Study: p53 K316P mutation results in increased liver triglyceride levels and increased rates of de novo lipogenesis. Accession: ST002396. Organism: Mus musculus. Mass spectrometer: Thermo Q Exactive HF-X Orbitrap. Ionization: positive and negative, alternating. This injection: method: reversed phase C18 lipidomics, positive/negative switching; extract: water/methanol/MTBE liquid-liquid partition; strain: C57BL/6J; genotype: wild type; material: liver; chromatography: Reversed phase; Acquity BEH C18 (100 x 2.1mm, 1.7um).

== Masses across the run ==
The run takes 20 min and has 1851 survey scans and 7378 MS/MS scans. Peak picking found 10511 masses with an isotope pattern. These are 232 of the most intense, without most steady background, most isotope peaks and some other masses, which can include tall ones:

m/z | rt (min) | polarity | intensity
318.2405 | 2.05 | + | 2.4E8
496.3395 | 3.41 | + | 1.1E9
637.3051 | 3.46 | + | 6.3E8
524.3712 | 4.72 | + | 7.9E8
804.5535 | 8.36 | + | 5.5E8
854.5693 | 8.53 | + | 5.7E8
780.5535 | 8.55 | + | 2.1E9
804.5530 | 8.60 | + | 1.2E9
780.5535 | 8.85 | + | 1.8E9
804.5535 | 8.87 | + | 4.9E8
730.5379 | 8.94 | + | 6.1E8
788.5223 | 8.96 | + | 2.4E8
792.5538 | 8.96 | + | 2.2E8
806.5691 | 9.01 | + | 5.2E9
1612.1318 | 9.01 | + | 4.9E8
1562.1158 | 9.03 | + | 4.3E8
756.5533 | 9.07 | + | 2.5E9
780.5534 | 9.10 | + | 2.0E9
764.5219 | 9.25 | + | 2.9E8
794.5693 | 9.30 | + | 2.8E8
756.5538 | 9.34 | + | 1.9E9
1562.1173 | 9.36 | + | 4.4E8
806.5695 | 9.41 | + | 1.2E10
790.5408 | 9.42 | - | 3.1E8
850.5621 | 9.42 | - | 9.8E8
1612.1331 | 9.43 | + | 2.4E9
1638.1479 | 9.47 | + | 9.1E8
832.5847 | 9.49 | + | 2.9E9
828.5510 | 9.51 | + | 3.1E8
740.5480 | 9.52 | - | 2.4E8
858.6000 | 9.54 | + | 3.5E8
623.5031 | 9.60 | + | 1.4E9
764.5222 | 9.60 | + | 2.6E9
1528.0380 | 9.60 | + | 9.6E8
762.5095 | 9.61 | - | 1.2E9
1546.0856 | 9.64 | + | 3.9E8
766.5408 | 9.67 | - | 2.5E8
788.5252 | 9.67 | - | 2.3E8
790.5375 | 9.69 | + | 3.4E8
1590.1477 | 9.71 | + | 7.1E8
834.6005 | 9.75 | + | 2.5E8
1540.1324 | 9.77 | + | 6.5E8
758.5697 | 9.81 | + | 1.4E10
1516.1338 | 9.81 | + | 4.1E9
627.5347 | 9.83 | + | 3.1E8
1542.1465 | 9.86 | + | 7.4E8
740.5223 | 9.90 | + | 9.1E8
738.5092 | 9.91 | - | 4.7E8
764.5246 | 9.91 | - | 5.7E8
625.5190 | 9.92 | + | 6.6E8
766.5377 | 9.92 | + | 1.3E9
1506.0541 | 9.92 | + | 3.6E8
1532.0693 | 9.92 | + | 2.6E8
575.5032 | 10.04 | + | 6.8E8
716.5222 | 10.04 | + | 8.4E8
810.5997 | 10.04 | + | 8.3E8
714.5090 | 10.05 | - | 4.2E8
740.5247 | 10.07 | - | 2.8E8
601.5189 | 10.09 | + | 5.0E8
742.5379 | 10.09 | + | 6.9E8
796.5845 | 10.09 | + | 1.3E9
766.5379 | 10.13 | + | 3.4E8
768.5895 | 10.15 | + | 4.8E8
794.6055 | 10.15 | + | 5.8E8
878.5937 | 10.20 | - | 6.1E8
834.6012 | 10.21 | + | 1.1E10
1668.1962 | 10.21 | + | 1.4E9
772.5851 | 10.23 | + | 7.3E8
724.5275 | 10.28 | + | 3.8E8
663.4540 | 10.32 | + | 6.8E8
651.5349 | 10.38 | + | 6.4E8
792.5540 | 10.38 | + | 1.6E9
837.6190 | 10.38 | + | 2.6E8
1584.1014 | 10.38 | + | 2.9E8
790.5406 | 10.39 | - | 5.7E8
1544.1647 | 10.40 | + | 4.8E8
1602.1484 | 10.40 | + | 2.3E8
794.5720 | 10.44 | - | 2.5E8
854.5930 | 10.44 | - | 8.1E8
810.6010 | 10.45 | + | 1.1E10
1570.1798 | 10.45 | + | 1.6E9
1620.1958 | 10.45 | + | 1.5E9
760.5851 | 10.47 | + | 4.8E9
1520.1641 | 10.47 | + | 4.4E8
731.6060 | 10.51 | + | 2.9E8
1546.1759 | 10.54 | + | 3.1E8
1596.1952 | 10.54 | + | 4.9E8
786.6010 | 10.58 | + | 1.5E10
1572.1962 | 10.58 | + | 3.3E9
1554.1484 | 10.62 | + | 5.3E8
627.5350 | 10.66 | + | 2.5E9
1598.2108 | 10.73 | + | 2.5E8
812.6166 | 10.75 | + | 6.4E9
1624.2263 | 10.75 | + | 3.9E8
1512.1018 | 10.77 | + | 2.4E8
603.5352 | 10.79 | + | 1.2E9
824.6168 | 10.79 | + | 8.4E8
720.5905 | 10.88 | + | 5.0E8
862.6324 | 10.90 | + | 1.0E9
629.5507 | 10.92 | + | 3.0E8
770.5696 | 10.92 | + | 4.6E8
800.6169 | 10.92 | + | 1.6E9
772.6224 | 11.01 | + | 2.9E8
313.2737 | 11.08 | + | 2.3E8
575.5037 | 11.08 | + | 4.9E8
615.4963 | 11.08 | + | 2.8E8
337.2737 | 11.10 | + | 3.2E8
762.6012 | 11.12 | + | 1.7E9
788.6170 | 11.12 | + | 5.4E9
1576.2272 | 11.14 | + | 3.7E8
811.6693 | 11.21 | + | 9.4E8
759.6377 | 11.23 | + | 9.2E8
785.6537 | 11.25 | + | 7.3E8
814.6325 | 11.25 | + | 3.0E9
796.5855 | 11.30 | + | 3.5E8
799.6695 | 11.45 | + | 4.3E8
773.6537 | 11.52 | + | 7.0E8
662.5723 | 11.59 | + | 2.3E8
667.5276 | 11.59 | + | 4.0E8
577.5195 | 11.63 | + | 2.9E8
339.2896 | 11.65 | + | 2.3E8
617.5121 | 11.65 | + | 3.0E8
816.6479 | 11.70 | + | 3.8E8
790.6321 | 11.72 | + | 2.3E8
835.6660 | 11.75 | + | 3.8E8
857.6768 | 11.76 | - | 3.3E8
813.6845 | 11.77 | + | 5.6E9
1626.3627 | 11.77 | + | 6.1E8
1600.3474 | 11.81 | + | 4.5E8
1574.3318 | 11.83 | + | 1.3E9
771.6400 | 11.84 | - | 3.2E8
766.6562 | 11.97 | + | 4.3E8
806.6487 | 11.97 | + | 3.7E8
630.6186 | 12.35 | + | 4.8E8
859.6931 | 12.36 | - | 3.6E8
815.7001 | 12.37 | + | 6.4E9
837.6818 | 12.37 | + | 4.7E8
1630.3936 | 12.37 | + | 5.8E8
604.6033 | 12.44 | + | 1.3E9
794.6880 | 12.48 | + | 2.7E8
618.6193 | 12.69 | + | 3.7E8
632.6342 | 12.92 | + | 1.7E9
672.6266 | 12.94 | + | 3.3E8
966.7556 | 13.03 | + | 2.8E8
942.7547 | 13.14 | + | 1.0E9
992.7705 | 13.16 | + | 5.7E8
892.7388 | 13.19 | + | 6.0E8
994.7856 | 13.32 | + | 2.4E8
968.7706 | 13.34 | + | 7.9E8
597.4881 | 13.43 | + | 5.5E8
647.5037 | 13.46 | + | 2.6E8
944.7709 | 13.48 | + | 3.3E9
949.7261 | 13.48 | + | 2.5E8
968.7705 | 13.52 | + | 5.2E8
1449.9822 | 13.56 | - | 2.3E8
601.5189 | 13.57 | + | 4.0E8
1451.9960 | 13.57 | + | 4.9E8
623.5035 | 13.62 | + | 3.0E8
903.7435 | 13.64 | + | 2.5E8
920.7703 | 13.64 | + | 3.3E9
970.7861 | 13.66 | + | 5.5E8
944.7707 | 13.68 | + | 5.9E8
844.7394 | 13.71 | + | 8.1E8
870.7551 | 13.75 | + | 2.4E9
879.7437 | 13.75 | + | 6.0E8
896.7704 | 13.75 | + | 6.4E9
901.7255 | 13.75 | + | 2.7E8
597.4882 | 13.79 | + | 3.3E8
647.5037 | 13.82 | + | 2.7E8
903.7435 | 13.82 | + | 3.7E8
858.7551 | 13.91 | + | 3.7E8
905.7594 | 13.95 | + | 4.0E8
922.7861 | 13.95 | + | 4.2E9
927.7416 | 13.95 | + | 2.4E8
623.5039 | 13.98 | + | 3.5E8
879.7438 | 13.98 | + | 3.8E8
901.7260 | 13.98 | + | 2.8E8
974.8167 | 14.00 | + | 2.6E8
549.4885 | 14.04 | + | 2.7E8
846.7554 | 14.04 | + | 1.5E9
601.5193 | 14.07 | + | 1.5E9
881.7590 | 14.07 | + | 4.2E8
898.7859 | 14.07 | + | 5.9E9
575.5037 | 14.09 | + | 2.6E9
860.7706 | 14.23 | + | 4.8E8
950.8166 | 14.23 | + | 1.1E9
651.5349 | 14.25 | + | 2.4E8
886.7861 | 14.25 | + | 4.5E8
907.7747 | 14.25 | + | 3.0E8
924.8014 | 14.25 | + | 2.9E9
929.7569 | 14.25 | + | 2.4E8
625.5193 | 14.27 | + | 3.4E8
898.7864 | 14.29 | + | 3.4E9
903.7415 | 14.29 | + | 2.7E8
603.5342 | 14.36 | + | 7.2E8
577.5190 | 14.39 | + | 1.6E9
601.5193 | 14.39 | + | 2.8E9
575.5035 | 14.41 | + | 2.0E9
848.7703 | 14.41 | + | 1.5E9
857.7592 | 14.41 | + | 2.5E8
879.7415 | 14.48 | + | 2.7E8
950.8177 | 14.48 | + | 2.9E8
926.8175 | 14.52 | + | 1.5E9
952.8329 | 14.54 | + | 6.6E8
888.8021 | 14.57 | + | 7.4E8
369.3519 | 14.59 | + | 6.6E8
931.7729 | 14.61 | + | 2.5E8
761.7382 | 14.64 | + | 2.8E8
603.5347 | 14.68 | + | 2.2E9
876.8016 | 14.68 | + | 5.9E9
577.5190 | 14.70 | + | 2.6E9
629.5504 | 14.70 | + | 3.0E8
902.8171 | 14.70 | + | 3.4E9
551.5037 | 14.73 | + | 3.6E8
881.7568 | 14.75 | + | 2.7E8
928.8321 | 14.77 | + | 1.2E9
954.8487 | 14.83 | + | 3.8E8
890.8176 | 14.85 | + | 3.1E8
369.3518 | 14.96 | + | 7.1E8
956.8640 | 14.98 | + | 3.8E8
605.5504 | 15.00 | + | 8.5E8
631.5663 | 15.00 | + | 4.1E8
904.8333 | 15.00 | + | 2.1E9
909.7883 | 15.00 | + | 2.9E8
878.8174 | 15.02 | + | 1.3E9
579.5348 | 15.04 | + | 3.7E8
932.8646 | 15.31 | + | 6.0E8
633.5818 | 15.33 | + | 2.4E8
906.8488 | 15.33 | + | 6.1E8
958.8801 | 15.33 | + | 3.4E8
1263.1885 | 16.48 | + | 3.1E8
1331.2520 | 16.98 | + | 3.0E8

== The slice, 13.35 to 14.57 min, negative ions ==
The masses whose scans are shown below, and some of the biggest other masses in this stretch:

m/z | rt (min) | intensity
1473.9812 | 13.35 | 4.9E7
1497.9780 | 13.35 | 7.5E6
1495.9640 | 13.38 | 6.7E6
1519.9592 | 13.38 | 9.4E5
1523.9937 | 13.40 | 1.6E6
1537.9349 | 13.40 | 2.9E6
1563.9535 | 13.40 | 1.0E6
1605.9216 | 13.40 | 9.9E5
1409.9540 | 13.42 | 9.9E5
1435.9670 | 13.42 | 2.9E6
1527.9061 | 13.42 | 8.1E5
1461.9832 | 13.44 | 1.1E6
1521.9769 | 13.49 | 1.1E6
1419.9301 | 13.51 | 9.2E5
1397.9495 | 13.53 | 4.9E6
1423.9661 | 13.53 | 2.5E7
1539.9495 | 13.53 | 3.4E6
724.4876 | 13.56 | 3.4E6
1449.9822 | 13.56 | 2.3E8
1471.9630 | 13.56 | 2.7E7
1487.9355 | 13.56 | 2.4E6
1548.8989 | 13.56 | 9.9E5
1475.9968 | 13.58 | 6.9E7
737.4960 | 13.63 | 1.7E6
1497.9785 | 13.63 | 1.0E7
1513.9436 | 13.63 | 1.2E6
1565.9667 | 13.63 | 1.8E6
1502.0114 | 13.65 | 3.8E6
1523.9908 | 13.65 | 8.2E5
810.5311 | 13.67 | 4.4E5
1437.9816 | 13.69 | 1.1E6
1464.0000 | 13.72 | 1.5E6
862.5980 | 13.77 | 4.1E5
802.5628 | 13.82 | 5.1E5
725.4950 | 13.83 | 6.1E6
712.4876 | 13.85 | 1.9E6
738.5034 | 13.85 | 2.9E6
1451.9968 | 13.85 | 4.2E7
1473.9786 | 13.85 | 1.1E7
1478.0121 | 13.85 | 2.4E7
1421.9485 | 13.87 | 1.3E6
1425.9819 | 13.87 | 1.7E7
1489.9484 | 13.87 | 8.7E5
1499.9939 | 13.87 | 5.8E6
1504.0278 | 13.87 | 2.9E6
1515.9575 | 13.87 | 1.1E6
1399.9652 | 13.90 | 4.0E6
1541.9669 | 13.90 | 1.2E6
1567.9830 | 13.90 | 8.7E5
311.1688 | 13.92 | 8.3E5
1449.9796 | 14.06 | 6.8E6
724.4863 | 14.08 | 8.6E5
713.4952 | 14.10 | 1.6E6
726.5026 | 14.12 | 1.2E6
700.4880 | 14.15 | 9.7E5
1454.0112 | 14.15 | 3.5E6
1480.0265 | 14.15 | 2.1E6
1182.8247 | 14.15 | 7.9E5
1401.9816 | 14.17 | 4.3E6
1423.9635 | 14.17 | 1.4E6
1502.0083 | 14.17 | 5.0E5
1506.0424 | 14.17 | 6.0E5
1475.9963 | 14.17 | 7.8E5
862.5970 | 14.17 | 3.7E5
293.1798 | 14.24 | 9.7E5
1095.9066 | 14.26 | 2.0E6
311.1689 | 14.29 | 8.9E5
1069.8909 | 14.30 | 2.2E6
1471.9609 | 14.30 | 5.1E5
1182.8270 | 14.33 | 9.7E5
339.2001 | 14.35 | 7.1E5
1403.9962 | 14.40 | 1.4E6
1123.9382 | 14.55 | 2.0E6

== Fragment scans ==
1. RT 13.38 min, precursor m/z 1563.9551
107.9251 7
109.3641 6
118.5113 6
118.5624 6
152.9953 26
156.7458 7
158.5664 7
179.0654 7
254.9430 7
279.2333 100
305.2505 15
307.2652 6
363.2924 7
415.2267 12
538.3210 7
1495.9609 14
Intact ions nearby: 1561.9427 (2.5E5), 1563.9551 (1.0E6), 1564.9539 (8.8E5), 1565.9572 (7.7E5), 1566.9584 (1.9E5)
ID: Tentatively the lipid CL 76:12 (C85H142O17P2, [M-H+HCOONa]-). This ion alone may not settle the call.
Assigned peaks:
- 279.2333 C18H31O2-
- 305.2505 C20H33O2-
- 307.2652 C20H35O2-
- 363.2924 C23H39O3-

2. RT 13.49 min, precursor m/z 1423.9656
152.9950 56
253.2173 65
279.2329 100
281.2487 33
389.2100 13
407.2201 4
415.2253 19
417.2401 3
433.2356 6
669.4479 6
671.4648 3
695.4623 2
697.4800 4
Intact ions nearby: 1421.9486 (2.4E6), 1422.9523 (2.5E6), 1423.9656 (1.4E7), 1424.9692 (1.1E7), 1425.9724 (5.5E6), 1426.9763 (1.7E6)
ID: Best ion formula, uncertain: C79H141O17P2-.
Assigned peaks:
- 253.2173 C16H29O2-
- 279.2329 C18H31O2-
- 281.2487 C18H33O2-
- 389.2100 C19H34O6P-
- 407.2201 C19H36O7P-
- 415.2253 C21H36O6P-
- 433.2356 C21H38O7P-

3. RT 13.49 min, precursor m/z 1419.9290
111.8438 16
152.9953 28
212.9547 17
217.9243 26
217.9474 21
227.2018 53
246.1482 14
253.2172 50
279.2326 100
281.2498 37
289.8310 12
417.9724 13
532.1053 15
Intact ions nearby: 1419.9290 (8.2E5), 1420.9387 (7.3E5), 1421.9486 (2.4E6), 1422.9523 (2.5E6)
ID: Tentatively the lipid CL 68:5 (C77H140O17P2, [M+Na-2H]-). This ion alone may not settle the call.
Assigned peaks:
- 217.9243 C3NaO8P-•
- 227.2018 C14H27O2-
- 253.2172 C16H29O2-
- 281.2498 C18H33O2-

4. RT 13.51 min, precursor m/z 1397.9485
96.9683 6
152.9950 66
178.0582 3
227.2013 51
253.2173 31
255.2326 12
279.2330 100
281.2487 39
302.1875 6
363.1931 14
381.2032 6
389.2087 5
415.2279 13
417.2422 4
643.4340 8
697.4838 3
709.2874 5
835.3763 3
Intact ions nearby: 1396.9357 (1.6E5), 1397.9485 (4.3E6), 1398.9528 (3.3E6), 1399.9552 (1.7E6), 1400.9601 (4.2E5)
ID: Appears at about the same time as scan 3, and together they fit one molecule, C77H140O17P2, as [M+Na-2H]- there and [M-H]- here. Tentatively the lipid CL 68:5 (C77H140O17P2, [M-H]-). This scan alone may not settle the call.
Assigned peaks:
- 253.2173 C16H29O2-
- 279.2330 C18H31O2-
- 281.2487 C18H33O2-
- 417.2422 C21H38O6P-

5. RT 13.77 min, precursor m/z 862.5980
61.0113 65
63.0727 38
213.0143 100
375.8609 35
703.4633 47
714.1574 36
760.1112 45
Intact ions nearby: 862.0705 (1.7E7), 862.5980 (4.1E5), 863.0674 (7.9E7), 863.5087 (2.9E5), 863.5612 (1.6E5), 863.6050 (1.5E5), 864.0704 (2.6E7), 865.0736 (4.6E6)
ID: Best ion formula, uncertain: C49H85NO9P-. The spectrum may be mixed.

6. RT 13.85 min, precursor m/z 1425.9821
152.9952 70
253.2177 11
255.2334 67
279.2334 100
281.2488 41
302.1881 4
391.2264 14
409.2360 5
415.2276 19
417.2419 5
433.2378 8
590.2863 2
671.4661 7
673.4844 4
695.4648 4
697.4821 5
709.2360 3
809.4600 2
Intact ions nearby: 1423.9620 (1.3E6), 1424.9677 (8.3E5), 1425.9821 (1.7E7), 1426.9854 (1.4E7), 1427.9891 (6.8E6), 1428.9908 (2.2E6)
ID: Best ion formula, uncertain: C79H143O17P2-. Likely class: Glycerophospholipids.
Assigned peaks:
- 253.2177 C16H29O2-
- 255.2334 C16H31O2-
- 279.2334 C18H31O2-
- 281.2488 C18H33O2-
- 391.2264 C19H36O6P-
- 409.2360 C19H38O7P-
- 417.2419 C21H38O6P-
- 433.2378 C21H38O7P-

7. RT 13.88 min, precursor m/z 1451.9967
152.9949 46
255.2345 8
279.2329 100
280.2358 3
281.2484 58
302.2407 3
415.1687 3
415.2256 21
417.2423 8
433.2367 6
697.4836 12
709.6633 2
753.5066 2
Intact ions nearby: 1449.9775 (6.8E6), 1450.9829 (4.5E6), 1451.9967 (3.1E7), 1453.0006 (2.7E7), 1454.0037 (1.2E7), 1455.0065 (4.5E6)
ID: Best ion formula, uncertain: C81H145O17P2-.
Assigned peaks:
- 255.2345 C16H31O2-
- 279.2329 C18H31O2-
- 281.2484 C18H33O2-
- 415.2256 C21H36O6P-
- 417.2423 C21H38O6P-
- 433.2367 C21H38O7P-

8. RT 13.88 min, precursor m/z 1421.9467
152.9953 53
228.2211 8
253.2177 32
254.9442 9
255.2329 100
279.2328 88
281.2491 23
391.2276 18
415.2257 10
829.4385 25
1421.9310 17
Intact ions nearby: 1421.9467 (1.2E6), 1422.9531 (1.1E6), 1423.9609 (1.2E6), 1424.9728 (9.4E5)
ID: Best ion formula, uncertain: C79H139O17P2-. Likely class: Glycerophospholipids. This scan alone may not settle the call.
Assigned peaks:
- 253.2177 C16H29O2-
- 255.2329 C16H31O2-
- 279.2328 C18H31O2-
- 281.2491 C18H33O2-
- 415.2257 C21H36O6P-

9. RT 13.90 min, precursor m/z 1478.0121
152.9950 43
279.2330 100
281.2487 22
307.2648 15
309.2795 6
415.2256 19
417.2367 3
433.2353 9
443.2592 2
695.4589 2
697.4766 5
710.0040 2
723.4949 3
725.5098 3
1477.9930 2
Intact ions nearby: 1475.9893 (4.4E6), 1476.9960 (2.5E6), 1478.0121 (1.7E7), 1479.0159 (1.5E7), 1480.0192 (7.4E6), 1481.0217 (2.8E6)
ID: Best ion formula, uncertain: C83H145O17P2-. What was isolated is the M+2 isotope of that ion.

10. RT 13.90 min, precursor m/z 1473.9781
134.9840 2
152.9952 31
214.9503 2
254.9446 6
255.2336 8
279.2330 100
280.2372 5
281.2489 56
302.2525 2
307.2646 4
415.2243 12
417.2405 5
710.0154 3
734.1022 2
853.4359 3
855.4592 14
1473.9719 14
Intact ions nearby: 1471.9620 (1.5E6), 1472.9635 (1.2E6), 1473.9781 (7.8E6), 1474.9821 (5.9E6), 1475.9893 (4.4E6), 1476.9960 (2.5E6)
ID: Best ion formula, uncertain: C83H143O17P2-.
Assigned peaks:
- 255.2336 C16H31O2-
- 279.2330 C18H31O2-
- 281.2489 C18H33O2-
- 1473.9719 precursor

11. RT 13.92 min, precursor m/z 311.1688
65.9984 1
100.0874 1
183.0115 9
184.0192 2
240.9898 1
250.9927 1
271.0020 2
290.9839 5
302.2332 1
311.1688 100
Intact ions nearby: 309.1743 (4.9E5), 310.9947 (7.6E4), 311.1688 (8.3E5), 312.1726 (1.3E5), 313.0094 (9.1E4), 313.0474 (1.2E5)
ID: Ion formula C17H27O3S-; adduct and structure open.

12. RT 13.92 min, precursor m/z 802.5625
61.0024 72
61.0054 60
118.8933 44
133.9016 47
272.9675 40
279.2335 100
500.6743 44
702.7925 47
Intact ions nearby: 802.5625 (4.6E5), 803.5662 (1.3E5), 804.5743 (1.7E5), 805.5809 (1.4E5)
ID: Tentatively the lipid PC 34:2 (C42H80NO8P, [M+HCOO]-). Some main peaks are unassigned, so the spectrum may be mixed.

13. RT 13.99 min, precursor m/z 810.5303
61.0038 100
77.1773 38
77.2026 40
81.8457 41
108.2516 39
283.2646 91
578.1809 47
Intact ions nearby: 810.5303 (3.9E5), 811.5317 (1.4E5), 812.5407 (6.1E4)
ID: Best ion formula, uncertain: C44H77NO10P-. Some main peaks are unassigned, so the spectrum may be mixed.

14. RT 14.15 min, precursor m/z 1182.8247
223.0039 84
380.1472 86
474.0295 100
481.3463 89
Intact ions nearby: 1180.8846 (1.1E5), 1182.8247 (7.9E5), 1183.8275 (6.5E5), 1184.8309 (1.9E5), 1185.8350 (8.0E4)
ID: Best ion formula, uncertain: C62H108N11O11-. This ion alone may not settle the call.

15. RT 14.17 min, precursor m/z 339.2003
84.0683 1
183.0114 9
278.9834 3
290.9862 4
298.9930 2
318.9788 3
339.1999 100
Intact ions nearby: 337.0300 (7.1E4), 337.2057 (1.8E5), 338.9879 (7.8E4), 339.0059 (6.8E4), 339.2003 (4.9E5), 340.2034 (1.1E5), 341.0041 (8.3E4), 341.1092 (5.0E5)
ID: Ion C19H31O3S-, likely [M-H]- of C19H32O3S; structure open.

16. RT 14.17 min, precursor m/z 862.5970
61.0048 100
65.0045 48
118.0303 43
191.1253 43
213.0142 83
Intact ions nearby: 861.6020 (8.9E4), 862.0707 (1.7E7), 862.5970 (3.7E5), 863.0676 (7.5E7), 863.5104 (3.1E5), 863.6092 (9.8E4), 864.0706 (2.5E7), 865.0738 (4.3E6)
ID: Best ion formula, uncertain: C49H85NO9P-. The spectrum may be mixed.

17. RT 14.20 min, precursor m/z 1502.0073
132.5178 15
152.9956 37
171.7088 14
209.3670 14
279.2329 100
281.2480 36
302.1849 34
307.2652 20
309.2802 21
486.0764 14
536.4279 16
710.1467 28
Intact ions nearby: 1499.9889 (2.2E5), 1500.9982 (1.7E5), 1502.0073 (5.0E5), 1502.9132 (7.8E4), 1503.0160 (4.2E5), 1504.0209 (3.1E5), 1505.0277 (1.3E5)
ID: Tentatively the lipid CL 74:6 (C83H150O17P2, [M+Na-2H]-). This ion alone may not settle the call.
Assigned peaks:
- 281.2480 C16H34NaO2-
- 307.2652 C20H35O2-

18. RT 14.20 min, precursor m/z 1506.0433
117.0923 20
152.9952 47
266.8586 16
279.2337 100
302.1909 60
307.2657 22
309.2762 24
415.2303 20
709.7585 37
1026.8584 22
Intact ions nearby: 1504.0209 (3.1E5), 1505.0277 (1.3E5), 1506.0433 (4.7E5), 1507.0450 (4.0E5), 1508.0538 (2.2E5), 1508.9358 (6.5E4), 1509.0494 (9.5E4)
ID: Tentatively the lipid CL 76:7 (C85H152O17P2, [M-H]-).
Assigned peaks:
- 117.0923 C6H13O2-
- 279.2337 C18H31O2-
- 302.1909 C19H26O3-•
- 307.2657 C20H35O2-
- 415.2303 C28H31O3-

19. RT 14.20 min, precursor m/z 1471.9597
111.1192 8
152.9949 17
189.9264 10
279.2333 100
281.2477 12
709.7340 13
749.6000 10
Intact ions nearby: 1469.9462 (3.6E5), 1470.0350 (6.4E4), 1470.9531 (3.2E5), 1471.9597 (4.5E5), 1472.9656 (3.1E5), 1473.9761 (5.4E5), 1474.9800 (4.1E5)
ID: Ion C81H142NaO17P2-, likely [M+Na-2H]- of C81H144O17P2; structure open. Likely class: Glycerophospholipids. This ion alone may not settle the call.
Assigned peaks:
- 111.1192 C8H15-
- 152.9949 CH7NaO5P-
- 279.2333 C18H31O2-
- 281.2477 C16H34NaO2-

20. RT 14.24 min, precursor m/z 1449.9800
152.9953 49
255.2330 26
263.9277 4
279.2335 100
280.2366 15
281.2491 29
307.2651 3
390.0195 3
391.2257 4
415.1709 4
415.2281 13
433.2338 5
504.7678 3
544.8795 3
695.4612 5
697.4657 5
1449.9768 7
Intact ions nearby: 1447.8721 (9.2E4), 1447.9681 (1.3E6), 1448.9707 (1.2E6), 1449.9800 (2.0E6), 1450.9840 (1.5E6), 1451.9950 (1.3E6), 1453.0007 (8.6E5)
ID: Best ion formula, uncertain: C81H143O17P2-. Likely class: Glycerophospholipids. This scan alone may not settle the call.
Assigned peaks:
- 255.2330 C16H31O2-
- 279.2335 C18H31O2-
- 281.2491 C18H33O2-
- 391.2257 C19H36O6P-
- 1449.9768 precursor

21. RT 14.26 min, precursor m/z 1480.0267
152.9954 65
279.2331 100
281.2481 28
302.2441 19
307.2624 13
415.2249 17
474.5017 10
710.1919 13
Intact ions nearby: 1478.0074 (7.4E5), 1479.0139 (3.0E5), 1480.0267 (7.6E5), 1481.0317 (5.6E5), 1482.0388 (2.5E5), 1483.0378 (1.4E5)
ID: Appears at about the same time as scan 17, and the two masses fit one molecule, C83H150O17P2, as [M+Na-2H]- there and [M-H]- here. So this ion is probably C83H149O17P2-.

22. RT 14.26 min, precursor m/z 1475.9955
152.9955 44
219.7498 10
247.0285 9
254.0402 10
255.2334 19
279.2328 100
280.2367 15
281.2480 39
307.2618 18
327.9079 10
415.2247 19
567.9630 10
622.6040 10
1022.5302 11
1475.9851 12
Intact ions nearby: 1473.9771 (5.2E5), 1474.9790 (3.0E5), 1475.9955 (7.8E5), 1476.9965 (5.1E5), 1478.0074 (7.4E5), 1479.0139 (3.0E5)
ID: Best ion formula, uncertain: C83H145O17P2-.
Assigned peaks:
- 152.9955 C3H6O5P-
- 255.2334 C16H31O2-
- 279.2328 C18H31O2-
- 1022.5302 C53H84O15P2-•
- 1475.9851 precursor

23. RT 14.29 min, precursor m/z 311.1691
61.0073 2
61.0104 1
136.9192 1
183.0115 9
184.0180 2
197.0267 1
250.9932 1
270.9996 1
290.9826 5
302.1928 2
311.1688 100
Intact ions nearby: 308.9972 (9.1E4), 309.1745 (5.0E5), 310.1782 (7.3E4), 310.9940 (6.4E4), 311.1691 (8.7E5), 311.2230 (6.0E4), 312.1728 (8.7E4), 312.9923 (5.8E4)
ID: Ion formula C17H27O3S-; adduct and structure open.

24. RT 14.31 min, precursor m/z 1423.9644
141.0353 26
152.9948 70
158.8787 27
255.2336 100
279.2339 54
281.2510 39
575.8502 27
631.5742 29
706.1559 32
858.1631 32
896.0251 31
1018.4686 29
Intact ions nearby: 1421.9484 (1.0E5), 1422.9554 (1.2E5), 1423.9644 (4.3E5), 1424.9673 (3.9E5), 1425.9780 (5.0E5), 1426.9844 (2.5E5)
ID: Tentatively the lipid CL 70:6 (C79H142O17P2, [M-H]-).

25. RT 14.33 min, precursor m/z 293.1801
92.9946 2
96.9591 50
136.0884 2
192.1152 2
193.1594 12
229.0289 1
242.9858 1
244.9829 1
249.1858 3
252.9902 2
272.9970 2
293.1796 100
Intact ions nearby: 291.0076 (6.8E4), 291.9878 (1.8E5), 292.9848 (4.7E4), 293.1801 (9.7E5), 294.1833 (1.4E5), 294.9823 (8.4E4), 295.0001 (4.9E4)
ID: Ion C14H29O4S-, likely [M-H]- of C14H30O4S; structure open.

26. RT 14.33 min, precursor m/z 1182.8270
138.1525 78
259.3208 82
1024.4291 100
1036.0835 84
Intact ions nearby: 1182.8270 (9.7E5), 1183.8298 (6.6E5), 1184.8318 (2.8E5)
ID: Best ion formula, uncertain: C62H108N11O11-. This ion alone may not settle the call. Some main peaks are unassigned, so the spectrum may be mixed.

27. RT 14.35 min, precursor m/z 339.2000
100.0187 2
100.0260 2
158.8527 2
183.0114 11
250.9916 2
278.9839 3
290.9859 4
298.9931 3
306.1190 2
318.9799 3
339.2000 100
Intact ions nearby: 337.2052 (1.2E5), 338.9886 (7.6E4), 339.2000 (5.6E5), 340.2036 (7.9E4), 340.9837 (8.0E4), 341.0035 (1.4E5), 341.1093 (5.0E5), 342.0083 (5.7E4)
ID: Ion C19H31O3S-, likely [M-H]- of C19H32O3S; structure open.

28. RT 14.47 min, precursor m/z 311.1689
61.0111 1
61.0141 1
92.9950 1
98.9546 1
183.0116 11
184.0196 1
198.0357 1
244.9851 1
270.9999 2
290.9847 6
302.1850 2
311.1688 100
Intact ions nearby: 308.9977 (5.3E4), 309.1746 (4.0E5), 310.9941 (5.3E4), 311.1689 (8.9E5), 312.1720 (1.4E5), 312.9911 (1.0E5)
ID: Ion C17H27O3S-, likely [M-H]- of C17H28O3S; structure open.

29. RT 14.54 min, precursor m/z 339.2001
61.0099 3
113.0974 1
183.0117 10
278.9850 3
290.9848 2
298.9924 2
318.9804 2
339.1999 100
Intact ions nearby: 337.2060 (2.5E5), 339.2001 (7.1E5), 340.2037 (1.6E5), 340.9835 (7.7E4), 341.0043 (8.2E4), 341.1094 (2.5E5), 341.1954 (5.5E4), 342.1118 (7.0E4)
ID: Ion C19H31O3S-, likely [M-H]- of C19H32O3S; structure open.

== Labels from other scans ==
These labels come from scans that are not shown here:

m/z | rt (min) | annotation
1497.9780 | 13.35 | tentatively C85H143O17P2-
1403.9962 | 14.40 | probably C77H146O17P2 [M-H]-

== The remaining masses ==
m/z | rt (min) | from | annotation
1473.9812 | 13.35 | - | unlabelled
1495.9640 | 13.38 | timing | probably [M-H]- of the molecule that gives 1563.9535 (tentatively CL 76:12)
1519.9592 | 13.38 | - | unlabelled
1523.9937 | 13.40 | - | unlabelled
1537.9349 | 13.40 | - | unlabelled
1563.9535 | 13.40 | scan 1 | tentatively CL 76:12, C85H142O17P2 [M-H+HCOONa]-
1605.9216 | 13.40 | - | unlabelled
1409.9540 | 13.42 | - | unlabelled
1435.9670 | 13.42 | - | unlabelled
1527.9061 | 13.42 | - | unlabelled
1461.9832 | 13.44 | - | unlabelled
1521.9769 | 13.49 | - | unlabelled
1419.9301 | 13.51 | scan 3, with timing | probably [M+Na-2H]- of the molecule that gives 1397.9495 (tentatively CL 68:5)
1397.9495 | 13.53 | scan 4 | tentatively CL 68:5, C77H140O17P2 [M-H]-
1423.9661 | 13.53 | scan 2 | tentatively C79H141O17P2-
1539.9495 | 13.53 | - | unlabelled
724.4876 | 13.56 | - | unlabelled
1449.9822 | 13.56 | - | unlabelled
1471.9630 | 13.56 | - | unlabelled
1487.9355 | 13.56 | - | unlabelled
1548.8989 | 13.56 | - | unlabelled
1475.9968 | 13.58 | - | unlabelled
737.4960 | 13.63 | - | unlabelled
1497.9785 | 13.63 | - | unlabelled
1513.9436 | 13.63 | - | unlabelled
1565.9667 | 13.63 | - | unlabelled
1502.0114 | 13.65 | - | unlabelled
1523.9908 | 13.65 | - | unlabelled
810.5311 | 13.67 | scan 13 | tentatively C44H77NO10P- (the spectrum may be mixed)
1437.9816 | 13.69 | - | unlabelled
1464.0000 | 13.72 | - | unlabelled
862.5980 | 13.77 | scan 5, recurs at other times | tentatively C49H85NO9P- (the spectrum may be mixed) (perhaps background, or a peak's tail)
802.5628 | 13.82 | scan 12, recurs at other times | tentatively PC 34:2, C42H80NO8P [M+HCOO]- (the spectrum may be mixed) (perhaps background, or a peak's tail)
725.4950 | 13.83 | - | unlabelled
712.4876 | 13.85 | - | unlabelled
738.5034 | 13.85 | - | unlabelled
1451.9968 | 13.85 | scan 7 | tentatively C81H145O17P2-
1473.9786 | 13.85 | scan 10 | tentatively C83H143O17P2-
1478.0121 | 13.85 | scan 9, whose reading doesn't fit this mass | unlabelled
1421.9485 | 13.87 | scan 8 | tentatively C79H139O17P2-
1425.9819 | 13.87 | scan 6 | tentatively C79H143O17P2-
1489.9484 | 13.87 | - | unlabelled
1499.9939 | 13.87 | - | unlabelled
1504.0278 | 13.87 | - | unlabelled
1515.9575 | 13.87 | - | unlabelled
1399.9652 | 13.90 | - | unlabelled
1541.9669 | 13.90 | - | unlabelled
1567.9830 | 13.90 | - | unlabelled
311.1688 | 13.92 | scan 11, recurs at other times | probably C17H27O3S- (perhaps background, or a peak's tail)
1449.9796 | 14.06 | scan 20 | tentatively C81H143O17P2-
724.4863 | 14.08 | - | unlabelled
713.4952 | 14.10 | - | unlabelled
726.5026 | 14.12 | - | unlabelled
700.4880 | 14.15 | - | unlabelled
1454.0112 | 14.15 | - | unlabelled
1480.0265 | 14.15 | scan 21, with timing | probably [M-H]- of the molecule that gives 1502.0083 (tentatively CL 74:6)
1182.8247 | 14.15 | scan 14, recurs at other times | tentatively C62H108N11O11- (perhaps background, or a peak's tail)
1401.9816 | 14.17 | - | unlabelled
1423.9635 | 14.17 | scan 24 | tentatively CL 70:6, C79H142O17P2 [M-H]-
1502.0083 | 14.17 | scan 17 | tentatively CL 74:6, C83H150O17P2 [M+Na-2H]-
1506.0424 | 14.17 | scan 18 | tentatively CL 76:7, C85H152O17P2 [M-H]-
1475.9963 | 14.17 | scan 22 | tentatively C83H145O17P2-
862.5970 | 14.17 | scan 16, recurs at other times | tentatively C49H85NO9P- (the spectrum may be mixed) (perhaps background, or a peak's tail)
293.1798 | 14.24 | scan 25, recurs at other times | probably C14H30O4S [M-H]- (perhaps background, or a peak's tail)
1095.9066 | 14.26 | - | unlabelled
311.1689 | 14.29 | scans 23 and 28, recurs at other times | probably C17H28O3S [M-H]- (perhaps background, or a peak's tail)
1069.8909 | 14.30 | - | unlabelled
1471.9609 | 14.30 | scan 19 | probably C81H144O17P2 [M+Na-2H]-
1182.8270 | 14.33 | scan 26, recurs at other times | tentatively C62H108N11O11- (the spectrum may be mixed) (perhaps background, or a peak's tail)
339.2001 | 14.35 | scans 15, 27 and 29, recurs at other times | probably C19H32O3S [M-H]- (perhaps background, or a peak's tail)
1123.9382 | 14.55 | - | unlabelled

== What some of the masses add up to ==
- At 13.40 min, 2 masses probably come from one molecule, tentatively CL 76:12 (C85H142O17P2): 1563.9535 [M-H+HCOONa]- and 1495.9640 [M-H]-.
- At 13.53 min, 2 masses probably come from one molecule, tentatively CL 68:5 (C77H140O17P2): 1397.9495 [M-H]- and 1419.9301 [M+Na-2H]-.
- At 14.17 min, 2 masses probably come from one molecule, tentatively CL 74:6 (C83H150O17P2): 1502.0083 [M+Na-2H]- and 1480.0265 [M-H]-.